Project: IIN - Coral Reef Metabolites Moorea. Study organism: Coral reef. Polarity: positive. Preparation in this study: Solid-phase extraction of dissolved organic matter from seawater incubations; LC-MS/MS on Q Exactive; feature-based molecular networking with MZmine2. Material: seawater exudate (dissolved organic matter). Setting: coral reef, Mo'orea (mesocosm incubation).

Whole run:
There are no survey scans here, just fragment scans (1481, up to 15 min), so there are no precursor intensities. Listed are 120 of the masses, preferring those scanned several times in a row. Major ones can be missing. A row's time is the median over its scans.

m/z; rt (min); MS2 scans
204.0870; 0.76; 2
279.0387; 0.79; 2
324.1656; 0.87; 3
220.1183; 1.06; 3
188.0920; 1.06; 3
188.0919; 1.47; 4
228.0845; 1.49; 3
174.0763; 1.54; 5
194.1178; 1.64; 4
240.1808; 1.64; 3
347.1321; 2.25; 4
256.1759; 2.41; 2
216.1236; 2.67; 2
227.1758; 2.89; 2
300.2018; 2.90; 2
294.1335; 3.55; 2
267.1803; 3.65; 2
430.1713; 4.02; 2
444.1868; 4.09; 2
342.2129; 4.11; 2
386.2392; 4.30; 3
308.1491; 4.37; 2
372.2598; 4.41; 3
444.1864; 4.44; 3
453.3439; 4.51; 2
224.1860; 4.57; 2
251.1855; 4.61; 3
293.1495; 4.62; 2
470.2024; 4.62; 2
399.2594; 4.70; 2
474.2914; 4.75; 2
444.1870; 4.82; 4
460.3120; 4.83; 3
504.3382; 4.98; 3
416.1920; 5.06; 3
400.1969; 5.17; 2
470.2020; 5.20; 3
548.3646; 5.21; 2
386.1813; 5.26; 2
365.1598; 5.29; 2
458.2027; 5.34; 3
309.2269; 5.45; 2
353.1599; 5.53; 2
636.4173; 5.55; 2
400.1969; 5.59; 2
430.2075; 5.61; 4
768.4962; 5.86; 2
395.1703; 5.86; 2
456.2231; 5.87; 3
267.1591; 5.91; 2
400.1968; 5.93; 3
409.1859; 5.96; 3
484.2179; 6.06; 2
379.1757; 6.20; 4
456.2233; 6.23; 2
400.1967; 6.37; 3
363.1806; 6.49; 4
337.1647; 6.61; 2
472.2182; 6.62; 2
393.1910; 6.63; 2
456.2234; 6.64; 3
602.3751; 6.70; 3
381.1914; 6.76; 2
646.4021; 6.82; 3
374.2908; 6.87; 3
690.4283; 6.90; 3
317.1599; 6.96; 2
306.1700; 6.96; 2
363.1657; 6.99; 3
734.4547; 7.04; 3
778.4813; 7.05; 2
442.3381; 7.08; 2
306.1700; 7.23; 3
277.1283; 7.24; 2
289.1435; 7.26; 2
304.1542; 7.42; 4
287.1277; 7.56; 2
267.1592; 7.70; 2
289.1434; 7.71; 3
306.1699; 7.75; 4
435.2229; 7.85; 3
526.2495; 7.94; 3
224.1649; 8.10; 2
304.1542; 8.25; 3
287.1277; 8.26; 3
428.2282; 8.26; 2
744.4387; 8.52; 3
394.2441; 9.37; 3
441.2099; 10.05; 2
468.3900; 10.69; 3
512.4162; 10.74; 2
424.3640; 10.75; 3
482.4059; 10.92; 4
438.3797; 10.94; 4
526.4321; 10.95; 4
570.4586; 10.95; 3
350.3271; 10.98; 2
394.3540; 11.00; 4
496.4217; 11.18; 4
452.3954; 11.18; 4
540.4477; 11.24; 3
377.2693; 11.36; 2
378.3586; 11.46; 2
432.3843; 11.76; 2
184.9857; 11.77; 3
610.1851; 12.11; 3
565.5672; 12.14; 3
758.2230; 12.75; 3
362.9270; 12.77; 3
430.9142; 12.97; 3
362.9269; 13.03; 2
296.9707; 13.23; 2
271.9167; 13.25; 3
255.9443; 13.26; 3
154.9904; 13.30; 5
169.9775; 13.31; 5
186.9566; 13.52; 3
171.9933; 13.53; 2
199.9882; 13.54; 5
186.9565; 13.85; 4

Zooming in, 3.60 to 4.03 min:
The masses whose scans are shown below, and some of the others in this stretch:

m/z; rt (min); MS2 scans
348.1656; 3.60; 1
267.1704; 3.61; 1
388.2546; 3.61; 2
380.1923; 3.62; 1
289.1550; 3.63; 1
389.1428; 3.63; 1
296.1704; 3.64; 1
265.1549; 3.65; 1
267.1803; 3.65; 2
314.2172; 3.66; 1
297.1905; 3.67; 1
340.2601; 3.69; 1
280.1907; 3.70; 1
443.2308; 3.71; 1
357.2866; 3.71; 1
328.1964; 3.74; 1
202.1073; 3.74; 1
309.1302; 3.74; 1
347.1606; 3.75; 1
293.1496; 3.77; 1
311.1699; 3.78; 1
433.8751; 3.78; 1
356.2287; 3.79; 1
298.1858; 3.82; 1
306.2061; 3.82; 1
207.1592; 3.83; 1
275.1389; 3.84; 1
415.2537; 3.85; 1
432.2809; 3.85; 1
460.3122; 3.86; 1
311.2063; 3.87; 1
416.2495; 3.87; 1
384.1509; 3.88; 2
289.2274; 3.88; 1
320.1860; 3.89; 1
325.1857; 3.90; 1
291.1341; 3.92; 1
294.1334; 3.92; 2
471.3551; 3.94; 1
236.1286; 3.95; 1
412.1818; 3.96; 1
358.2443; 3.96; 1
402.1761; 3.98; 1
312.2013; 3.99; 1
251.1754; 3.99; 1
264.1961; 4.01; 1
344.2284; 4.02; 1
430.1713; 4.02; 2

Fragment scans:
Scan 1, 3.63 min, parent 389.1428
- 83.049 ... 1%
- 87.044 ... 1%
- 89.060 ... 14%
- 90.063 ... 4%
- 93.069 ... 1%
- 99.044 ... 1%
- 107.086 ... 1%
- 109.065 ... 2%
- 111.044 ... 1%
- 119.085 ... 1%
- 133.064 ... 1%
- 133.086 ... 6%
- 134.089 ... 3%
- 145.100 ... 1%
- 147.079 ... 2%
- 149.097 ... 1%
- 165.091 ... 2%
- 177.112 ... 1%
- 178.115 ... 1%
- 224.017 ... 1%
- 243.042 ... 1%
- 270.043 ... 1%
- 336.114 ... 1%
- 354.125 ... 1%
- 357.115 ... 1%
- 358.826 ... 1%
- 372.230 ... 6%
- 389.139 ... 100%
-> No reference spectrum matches. No confident formula. Fragments with one fitting formula: 149.097 C10H13O+, 133.086 C6H13O3+, 119.085 C9H11+, 107.086 C8H11+, 93.069 C7H9+, 89.060 C4H9O2+, 87.044 C4H7O2+, 83.049 C5H7O+. Commonly read as 133.086 (polyethylene glycol unit), 89.060 (polyethylene glycol unit), though other structures fit.

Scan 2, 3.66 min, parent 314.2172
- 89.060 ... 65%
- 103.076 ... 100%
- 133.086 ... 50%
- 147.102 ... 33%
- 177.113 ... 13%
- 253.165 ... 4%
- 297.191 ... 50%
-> [M+NH4]+ of C13H28O7, probably hexaethylene glycol monomethyl ether, COCCOCCOCCOCCOCCOCCO.
Peak assignments:
89.060 C4H9O2+
103.076 C5H11O2+
133.086 C6H13O3+
147.102 C7H15O3+
253.165 C11H25O6+ loss of C2H7NO
297.191 C13H29O7+ loss of NH3
Possible structures for C13H28O7 [M+NH4]+ (probability):
80% hexaethylene glycol monomethyl ether, COCCOCCOCCOCCOCCOCCO
20% something else

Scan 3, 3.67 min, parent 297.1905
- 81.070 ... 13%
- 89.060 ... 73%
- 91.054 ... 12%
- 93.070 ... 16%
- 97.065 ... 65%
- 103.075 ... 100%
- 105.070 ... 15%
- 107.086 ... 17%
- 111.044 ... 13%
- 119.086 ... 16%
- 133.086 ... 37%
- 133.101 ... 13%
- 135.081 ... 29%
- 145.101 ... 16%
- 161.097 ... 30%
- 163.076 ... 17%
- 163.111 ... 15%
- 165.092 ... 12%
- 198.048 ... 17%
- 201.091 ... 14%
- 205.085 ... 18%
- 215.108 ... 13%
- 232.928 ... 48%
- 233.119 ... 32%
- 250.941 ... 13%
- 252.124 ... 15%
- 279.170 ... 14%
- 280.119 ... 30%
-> Comes out with scan 2, and together they fit one molecule, C13H28O7, as [M+NH4]+ there and [M+H]+ here. Without that clue: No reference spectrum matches. Formula candidates: C13H29O7+, score 0.25. Fragments with one fitting formula: 165.092 C10H13O2+, 133.101 C10H13+, 133.086 C6H13O3+, 119.086 C9H11+, 107.086 C8H11+, 103.075 C5H11O2+, 97.065 C6H9O+, 93.070 C7H9+, 91.054 C7H7+, 89.060 C4H9O2+, 81.070 C6H9+. Commonly read as 133.086 (polyethylene glycol unit), 89.060 (polyethylene glycol unit), though other structures fit.

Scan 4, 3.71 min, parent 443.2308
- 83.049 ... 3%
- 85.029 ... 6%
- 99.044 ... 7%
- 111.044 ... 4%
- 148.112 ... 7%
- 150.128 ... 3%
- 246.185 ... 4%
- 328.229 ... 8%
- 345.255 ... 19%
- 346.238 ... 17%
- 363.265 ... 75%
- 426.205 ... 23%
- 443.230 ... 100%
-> Tentative composition C21H36N2O6P+.
Peak assignments:
83.049 C5H7O+
85.029 C4H5O2+
99.044 C5H7O2+
111.044 C6H7O2+
148.112 C10H14N+
150.128 C10H16N+
246.185 C16H24NO+ loss of C5H12NO5P
345.255 C21H33N2O2+ loss of H3PO4
346.238 C21H32NO3+ loss of H4NO3P
363.265 C21H35N2O3+ loss of HPO3
426.205 C21H33NO6P+ loss of NH3
443.230 C21H36N2O6P+ (precursor)

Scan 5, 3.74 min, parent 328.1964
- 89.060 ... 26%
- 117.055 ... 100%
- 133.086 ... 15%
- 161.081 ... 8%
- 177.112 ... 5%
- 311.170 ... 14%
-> [M+NH4]+ of C13H26O8, probably COC(=O)COCCOCCOCCOCCOCCO.
Peak assignments:
89.060 C4H9O2+
117.055 C5H9O3+
133.086 C6H13O3+ loss of C7H17NO5
161.081 C7H13O4+
177.112 C8H17O4+ loss of C5H13NO4
311.170 C13H27O8+ loss of NH3
Possible structures for C13H26O8 [M+NH4]+ (probability):
73% COC(=O)COCCOCCOCCOCCOCCO
27% something else

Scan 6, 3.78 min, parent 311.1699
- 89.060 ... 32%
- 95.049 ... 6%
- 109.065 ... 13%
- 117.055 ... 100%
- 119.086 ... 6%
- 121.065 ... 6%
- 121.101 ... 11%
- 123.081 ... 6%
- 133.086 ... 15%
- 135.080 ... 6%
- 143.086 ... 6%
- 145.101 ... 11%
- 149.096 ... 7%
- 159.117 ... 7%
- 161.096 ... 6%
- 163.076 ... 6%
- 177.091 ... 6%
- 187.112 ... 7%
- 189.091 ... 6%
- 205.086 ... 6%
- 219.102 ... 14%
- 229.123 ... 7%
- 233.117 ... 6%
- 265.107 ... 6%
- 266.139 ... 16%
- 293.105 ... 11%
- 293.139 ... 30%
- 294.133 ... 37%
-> Appears at about the same time as scan 5, and the two masses fit one molecule, C13H26O8, as [M+NH4]+ there and [M+H]+ here. The ion is then C13H27O8+.
Peak assignments:
89.060 C4H9O2+
95.049 C6H7O+
109.065 C7H9O+
117.055 C5H9O3+ loss of C8H18O5
119.086 C9H11+
121.065 C8H9O+
121.101 C9H13+
123.081 C8H11O+
133.086 C6H13O3+ loss of C7H14O5
135.080 C9H11O+
143.086 C11H11+
145.101 C11H13+
149.096 C10H13O+
159.117 C12H15+
161.096 C11H13O+
163.076 C10H11O2+
177.091 C11H13O2+
Possible structures for C13H26O8 [M+H]+ (probability):
14% COC(=O)COCCOCCOCCOCCOCCO
86% something else

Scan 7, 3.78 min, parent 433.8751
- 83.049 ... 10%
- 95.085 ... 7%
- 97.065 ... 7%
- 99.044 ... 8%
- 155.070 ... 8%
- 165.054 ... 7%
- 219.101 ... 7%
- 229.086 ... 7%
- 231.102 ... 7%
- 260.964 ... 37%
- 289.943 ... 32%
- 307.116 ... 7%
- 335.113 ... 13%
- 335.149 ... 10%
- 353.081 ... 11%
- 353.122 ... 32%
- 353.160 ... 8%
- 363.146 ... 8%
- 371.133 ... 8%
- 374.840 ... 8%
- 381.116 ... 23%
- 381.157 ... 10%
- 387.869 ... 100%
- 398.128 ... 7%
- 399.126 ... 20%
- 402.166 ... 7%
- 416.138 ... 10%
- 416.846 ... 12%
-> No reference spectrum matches. No confident formula. Precursor loses CH2O2 to 387.869. Fragments with one fitting formula: 97.065 C6H9O+, 95.085 C7H11+, 83.049 C5H7O+.

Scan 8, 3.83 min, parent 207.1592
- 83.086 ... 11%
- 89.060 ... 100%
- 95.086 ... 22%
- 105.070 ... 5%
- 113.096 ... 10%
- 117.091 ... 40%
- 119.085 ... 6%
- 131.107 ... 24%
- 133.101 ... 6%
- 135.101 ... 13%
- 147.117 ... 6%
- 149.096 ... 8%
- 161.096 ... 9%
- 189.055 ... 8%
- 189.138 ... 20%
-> Ion C10H23O4+, likely [M+H]+ of C10H22O4; structure open.
Peak assignments:
83.086 C6H11+
89.060 C4H9O2+ loss of C6H14O2
95.086 C7H11+
105.070 C8H9+
113.096 C7H13O+
117.091 C6H13O2+ loss of C4H10O2
119.085 C9H11+
131.107 C7H15O2+ loss of C3H8O2
135.101 C6H15O3+ loss of C4H8O

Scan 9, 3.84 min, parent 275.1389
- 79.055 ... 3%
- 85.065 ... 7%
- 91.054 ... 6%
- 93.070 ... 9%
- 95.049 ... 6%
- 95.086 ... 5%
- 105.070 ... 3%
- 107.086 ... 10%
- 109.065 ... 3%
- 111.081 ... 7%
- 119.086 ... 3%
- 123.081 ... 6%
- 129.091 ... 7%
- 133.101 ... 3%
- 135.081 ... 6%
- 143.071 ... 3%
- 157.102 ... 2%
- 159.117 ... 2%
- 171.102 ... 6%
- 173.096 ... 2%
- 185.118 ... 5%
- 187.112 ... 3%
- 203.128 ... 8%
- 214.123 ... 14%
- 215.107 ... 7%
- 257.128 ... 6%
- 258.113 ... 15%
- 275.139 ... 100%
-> The ion is C15H19N2O3+. Another ion of the same compound would help confirm this.
Peak assignments:
79.055 C6H7+ loss of C9H12N2O3
85.065 C5H9O+ loss of C10H10N2O2
91.054 C7H7+ loss of C8H12N2O3
93.070 C7H9+ loss of C8H10N2O3
95.049 C6H7O+ loss of C9H12N2O2
95.086 C7H11+ loss of C8H8N2O3
105.070 C8H9+ loss of C7H10N2O3
107.086 C8H11+ loss of C7H8N2O3
109.065 C7H9O+ loss of C8H10N2O2
111.081 C7H11O+ loss of C8H8N2O2
119.086 C9H11+ loss of C6H8N2O3
123.081 C8H11O+ loss of C7H8N2O2
129.091 C7H13O2+ loss of C8H6N2O
133.101 C10H13+ loss of C5H6N2O3
135.081 C9H11O+ loss of C6H8N2O2
143.071 C7H11O3+ loss of C8H8N2
157.102 C12H13+ loss of C3H6N2O3
159.117 C12H15+ loss of C3H4N2O3
171.102 C9H15O3+ loss of C6H4N2
173.096 C12H13O+ loss of C3H6N2O2
187.112 C13H15O+ loss of C2H4N2O2
214.123 C14H16NO+ loss of CH3NO2
215.107 C14H15O2+ loss of CH4N2O
257.128 C15H17N2O2+ loss of H2O
258.113 C15H16NO3+ loss of NH3
275.139 C15H19N2O3+ (precursor)

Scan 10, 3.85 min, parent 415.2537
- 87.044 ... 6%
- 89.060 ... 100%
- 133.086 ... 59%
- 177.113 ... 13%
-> Level 3: C18H38O10 | [M+H]+ | Nonaethylene glycol or isomer | OCCOCCOCCOCCOCCOCCOCCOCCOCCO.
Peak assignments:
87.044 C4H7O2+
89.060 C4H9O2+
133.086 C6H13O3+
177.113 C8H17O4+

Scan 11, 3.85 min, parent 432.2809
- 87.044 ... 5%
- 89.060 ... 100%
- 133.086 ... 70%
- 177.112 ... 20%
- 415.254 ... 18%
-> Comes out with scan 10, and together they fit one molecule, C18H38O10, as [M+H]+ there and [M+NH4]+ here. [M+NH4]+ of C18H38O10, probably Nonaethylene glycol, OCCOCCOCCOCCOCCOCCOCCOCCOCCO.
Peak assignments:
87.044 C4H7O2+
89.060 C4H9O2+
133.086 C6H13O3+
177.112 C8H17O4+
415.254 C18H39O10+ loss of NH3
Possible structures for C18H38O10 [M+NH4]+ (probability):
88% Nonaethylene glycol, OCCOCCOCCOCCOCCOCCOCCOCCOCCO
12% something else

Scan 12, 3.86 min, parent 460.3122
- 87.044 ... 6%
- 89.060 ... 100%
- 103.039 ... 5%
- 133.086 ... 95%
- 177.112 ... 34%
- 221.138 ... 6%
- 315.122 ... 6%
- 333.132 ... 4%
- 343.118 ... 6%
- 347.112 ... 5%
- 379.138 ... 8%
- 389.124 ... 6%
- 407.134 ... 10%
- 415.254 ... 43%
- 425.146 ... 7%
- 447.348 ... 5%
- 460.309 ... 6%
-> Ion C20H46NO10+, likely [M+NH4]+ of C20H42O10; structure open. Class: Organooxygen compounds.
Peak assignments:
87.044 C4H7O2+
89.060 C4H9O2+
103.039 C4H7O3+
133.086 C6H13O3+
177.112 C8H17O4+
221.138 C10H21O5+
415.254 C18H39O10+ loss of C2H7N
460.309 C20H46NO10+ (precursor)

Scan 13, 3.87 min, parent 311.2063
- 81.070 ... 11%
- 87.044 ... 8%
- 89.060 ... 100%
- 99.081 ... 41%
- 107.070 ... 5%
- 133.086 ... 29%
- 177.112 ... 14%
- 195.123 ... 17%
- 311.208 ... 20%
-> Ion C14H31O7+, likely [M+H]+ of C14H30O7; structure open. Class: Organooxygen compounds.
Peak assignments:
81.070 C6H9+
87.044 C4H7O2+
89.060 C4H9O2+
99.081 C6H11O+
107.070 C4H11O3+
133.086 C6H13O3+ loss of C8H18O4
177.112 C8H17O4+ loss of C6H14O3
195.123 C8H19O5+ loss of C6H12O2
311.208 C14H31O7+ (precursor)
Possible structures for C14H30O7 [M+H]+ (probability):
49% CCC(CO)(CO)COCCOCCOCCOCCO
51% something else

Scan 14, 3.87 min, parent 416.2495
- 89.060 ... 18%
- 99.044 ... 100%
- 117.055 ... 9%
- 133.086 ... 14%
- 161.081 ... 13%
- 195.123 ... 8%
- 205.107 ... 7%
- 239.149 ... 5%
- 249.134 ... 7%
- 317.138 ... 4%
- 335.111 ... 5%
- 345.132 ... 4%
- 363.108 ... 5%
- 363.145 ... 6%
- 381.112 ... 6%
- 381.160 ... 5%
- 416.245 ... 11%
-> Ion C17H38NO10+, likely [M+NH4]+ of C17H34O10; structure open.
Peak assignments:
89.060 C4H9O2+
99.044 C5H7O2+
117.055 C5H9O3+
133.086 C6H13O3+
161.081 C7H13O4+
195.123 C8H19O5+
205.107 C9H17O5+
239.149 C10H23O6+ loss of C7H15NO4
416.245 C17H38NO10+ (precursor)

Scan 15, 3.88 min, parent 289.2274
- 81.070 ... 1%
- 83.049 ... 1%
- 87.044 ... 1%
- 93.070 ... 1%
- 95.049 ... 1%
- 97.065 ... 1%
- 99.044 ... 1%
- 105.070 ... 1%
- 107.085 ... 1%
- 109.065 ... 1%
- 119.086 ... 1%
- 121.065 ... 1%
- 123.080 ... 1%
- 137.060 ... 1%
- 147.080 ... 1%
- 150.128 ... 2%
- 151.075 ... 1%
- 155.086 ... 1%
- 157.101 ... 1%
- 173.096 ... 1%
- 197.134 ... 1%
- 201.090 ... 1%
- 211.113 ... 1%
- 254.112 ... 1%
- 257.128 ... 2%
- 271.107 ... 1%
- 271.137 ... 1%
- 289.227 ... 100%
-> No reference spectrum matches. No confident formula. Fragments with one fitting formula: 157.101 C12H13+, 150.128 C10H16N+, 121.065 C8H9O+, 119.086 C9H11+, 109.065 C7H9O+, 107.085 C8H11+, 105.070 C8H9+, 97.065 C6H9O+, 93.070 C7H9+, 87.044 C4H7O2+, 83.049 C5H7O+, 81.070 C6H9+.

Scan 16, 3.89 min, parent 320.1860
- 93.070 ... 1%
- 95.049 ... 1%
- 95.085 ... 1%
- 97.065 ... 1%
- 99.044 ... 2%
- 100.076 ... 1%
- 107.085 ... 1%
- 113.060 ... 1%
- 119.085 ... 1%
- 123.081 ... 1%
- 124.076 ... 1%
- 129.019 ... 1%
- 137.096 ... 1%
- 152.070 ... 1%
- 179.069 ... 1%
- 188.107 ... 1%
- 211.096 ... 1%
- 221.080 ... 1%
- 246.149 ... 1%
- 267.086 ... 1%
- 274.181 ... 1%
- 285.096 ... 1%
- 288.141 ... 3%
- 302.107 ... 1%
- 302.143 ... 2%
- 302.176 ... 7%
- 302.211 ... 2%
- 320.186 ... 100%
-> The ion is C18H26NO4+.
Peak assignments:
93.070 C7H9+
95.049 C6H7O+
95.085 C7H11+
97.065 C6H9O+
99.044 C5H7O2+
100.076 C5H10NO+
107.085 C8H11+
113.060 C6H9O2+
119.085 C9H11+
123.081 C8H11O+ loss of C10H15NO3
124.076 C7H10NO+ loss of C11H16O3
129.019 C5H5O4+ loss of C13H21N
137.096 C9H13O+ loss of C9H13NO3
152.070 C8H10NO2+ loss of C10H16O2
188.107 C12H14NO+ loss of C6H12O3
211.096 C11H15O4+ loss of C7H11N
246.149 C15H20NO2+ loss of C3H6O2
274.181 C17H24NO2+ loss of CH2O2
302.176 C18H24NO3+ loss of H2O
320.186 C18H26NO4+ (precursor)
Possible structures for C18H25NO4 [M+H]+ (probability):
18% COc1ccc(N(C)C(=O)CC2(CC(=O)O)CCCCC2)cc1
82% something else

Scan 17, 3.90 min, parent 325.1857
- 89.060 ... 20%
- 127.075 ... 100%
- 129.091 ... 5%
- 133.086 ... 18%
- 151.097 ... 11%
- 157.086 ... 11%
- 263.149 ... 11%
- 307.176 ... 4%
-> Ion C14H29O8+, likely [M+H]+ of C14H28O8; structure open.
Peak assignments:
89.060 C4H9O2+
127.075 C7H11O2+
129.091 C7H13O2+ loss of C7H16O6
133.086 C6H13O3+ loss of C8H16O5
151.097 C6H15O4+ loss of C8H14O4
157.086 C8H13O3+
263.149 C12H23O6+ loss of C2H6O2
307.176 C14H27O7+ loss of H2O

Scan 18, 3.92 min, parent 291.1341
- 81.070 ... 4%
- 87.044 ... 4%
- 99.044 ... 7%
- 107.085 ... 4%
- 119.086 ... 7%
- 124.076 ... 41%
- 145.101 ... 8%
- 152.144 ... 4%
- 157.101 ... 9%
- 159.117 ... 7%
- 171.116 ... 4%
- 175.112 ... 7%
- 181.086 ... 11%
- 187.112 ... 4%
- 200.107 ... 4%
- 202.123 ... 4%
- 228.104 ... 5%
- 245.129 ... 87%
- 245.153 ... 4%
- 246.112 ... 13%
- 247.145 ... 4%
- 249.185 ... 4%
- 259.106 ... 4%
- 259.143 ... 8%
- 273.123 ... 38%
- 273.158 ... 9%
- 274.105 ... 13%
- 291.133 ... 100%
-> The ion is C15H19N2O4+.
Peak assignments:
81.070 C6H9+
87.044 C4H7O2+
99.044 C5H7O2+ loss of C10H12N2O2
107.085 C8H11+ loss of C7H8N2O4
119.086 C9H11+ loss of C6H8N2O4
124.076 C7H10NO+ loss of C8H9NO3
145.101 C11H13+ loss of C4H6N2O4
157.101 C12H13+ loss of C3H6N2O4
159.117 C12H15+ loss of C3H4N2O4
171.116 C13H15+ loss of C2H4N2O4
175.112 C12H15O+ loss of C3H4N2O3
181.086 C10H13O3+ loss of C5H6N2O
187.112 C13H15O+ loss of C2H4N2O3
200.107 C13H14NO+ loss of C2H5NO3
202.123 C13H16NO+ loss of C2H3NO3
245.129 C14H17N2O2+ loss of CH2O2
247.145 C14H19N2O2+ loss of CO2
273.123 C15H17N2O3+ loss of H2O
291.133 C15H19N2O4+ (precursor)

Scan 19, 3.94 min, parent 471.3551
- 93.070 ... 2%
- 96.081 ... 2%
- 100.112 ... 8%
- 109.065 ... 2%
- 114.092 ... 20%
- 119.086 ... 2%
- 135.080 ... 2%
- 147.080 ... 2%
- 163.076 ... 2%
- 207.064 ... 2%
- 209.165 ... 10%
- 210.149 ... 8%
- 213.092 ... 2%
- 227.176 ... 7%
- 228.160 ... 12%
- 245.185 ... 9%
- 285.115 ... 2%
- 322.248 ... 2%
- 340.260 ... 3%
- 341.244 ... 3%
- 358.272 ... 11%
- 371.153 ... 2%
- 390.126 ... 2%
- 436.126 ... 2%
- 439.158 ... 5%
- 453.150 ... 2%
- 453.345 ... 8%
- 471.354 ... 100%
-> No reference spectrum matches. Formula candidates: C24H47N4O5+, score 0.71; C22H52N2O6P+, score 0.23. The first would be C24H46N4O5 as [M+H]+. If C24H47N4O5+: assigned ions: 453.345 C24H45N4O4+, 341.244 C18H33N2O4+, 340.260 C18H34N3O3+, 228.160 C12H22NO3+, 227.176 C12H23N2O2+, 210.149 C12H20NO2+, 209.165 C12H21N2O+, 163.076 C10H11O2+, 147.080 C10H11O+, 135.080 C9H11O+, 119.086 C9H11+, 114.092 C6H12NO+, 109.065 C7H9O+, 100.112 C6H14N+, 96.081 C6H10N+, 93.070 C7H9+. Precursor loses H2O to 453.345.

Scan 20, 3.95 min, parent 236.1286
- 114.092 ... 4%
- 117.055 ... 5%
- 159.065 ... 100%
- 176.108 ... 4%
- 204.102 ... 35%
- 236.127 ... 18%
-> Tentative composition C13H18NO3+. This spectrum alone may not be enough to confirm it.

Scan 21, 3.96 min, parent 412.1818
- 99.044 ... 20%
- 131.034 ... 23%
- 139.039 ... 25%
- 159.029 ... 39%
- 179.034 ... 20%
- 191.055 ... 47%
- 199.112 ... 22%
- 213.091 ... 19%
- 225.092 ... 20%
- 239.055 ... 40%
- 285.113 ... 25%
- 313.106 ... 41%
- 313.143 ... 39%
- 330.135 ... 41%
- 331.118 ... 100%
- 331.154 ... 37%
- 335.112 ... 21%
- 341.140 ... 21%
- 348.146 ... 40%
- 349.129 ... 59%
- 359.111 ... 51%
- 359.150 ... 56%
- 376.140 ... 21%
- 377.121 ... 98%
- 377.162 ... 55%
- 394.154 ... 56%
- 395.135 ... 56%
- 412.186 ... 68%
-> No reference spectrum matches. No confident formula. Fragments with one fitting formula: 139.039 C7H7O3+, 99.044 C5H7O2+.

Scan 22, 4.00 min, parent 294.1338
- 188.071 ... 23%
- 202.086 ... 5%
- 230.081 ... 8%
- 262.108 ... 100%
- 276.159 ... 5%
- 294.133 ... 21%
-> Ion C15H20NO5+, likely [M+H]+ of C15H19NO5; structure open.
Peak assignments:
188.071 C11H10NO2+ loss of C4H10O3
202.086 C12H12NO2+ loss of C3H8O3
230.081 C13H12NO3+
262.108 C14H16NO4+ loss of CH4O
294.133 C15H20NO5+ (precursor)

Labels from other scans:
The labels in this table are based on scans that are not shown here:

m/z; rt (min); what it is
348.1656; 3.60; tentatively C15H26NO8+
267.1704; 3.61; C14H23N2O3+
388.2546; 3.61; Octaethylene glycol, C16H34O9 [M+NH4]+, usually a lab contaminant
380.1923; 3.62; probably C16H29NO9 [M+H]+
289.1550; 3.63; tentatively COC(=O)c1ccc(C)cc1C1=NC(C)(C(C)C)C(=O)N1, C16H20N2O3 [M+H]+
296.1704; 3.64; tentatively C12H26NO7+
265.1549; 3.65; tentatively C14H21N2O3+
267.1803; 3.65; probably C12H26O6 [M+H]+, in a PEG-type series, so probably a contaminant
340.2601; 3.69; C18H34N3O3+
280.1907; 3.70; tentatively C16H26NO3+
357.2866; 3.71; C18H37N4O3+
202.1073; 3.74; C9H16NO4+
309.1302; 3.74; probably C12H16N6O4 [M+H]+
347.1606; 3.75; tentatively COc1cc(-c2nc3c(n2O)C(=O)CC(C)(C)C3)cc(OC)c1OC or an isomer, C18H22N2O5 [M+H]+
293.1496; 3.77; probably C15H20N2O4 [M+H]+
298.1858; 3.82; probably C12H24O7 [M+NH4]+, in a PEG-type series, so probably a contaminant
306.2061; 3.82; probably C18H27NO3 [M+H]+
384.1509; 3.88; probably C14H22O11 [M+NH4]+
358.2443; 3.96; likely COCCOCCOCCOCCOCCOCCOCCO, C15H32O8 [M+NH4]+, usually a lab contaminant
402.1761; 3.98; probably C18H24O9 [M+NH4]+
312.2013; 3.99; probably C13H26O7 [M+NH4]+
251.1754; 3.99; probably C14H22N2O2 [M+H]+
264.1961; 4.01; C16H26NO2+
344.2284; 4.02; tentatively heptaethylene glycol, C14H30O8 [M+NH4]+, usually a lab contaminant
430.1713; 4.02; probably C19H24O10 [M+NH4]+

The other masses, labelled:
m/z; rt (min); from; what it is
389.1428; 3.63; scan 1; no label
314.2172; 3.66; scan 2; likely hexaethylene glycol monomethyl ether, C13H28O7 [M+NH4]+, usually a lab contaminant
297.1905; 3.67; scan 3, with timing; probably [M+H]+ of the molecule that gives 314.2172 (likely hexaethylene glycol monomethyl ether), usually a lab contaminant
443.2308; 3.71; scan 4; tentatively C21H36N2O6P+
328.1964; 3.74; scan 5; likely COC(=O)COCCOCCOCCOCCOCCO, C13H26O8 [M+NH4]+, usually a lab contaminant
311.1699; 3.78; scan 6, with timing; probably [M+H]+ of the molecule that gives 328.1964 (likely COC(=O)COCCOCCOCCOCCOCCO), usually a lab contaminant
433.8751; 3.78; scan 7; no label
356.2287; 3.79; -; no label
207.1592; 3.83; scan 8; probably C10H22O4 [M+H]+
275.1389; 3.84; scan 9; probably C15H19N2O3+
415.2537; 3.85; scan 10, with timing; probably [M+H]+ of the molecule that gives 432.2809 (likely Nonaethylene glycol), usually a lab contaminant
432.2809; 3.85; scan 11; likely Nonaethylene glycol, C18H38O10 [M+NH4]+, usually a lab contaminant
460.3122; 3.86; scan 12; probably C20H42O10 [M+NH4]+, in a PEG-type series, so probably a contaminant
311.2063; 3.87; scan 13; probably C14H30O7 [M+H]+, in a PEG-type series, so probably a contaminant
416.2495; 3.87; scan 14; probably C17H34O10 [M+NH4]+, in a PEG-type series, so probably a contaminant
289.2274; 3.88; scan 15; no label
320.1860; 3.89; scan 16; C18H26NO4+
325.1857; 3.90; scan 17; probably C14H28O8 [M+H]+
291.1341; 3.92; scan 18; C15H19N2O4+
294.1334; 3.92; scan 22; probably C15H19NO5 [M+H]+
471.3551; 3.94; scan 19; no label
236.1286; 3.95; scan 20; tentatively C13H18NO3+
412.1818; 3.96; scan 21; no label

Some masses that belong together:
- At 3.66 min, 2 masses probably come from one molecule, likely hexaethylene glycol monomethyl ether (C13H28O7), usually a lab contaminant: 314.2172 [M+NH4]+ and 297.1905 [M+H]+.
- At 3.74 min, 2 masses probably come from one molecule, likely COC(=O)COCCOCCOCCOCCOCCO (C13H26O8), usually a lab contaminant: 328.1964 [M+NH4]+ and 311.1699 [M+H]+.
- At 3.85 min, 2 masses probably come from one molecule, likely Nonaethylene glycol (C18H38O10), usually a lab contaminant: 432.2809 [M+NH4]+ and 415.2537 [M+H]+.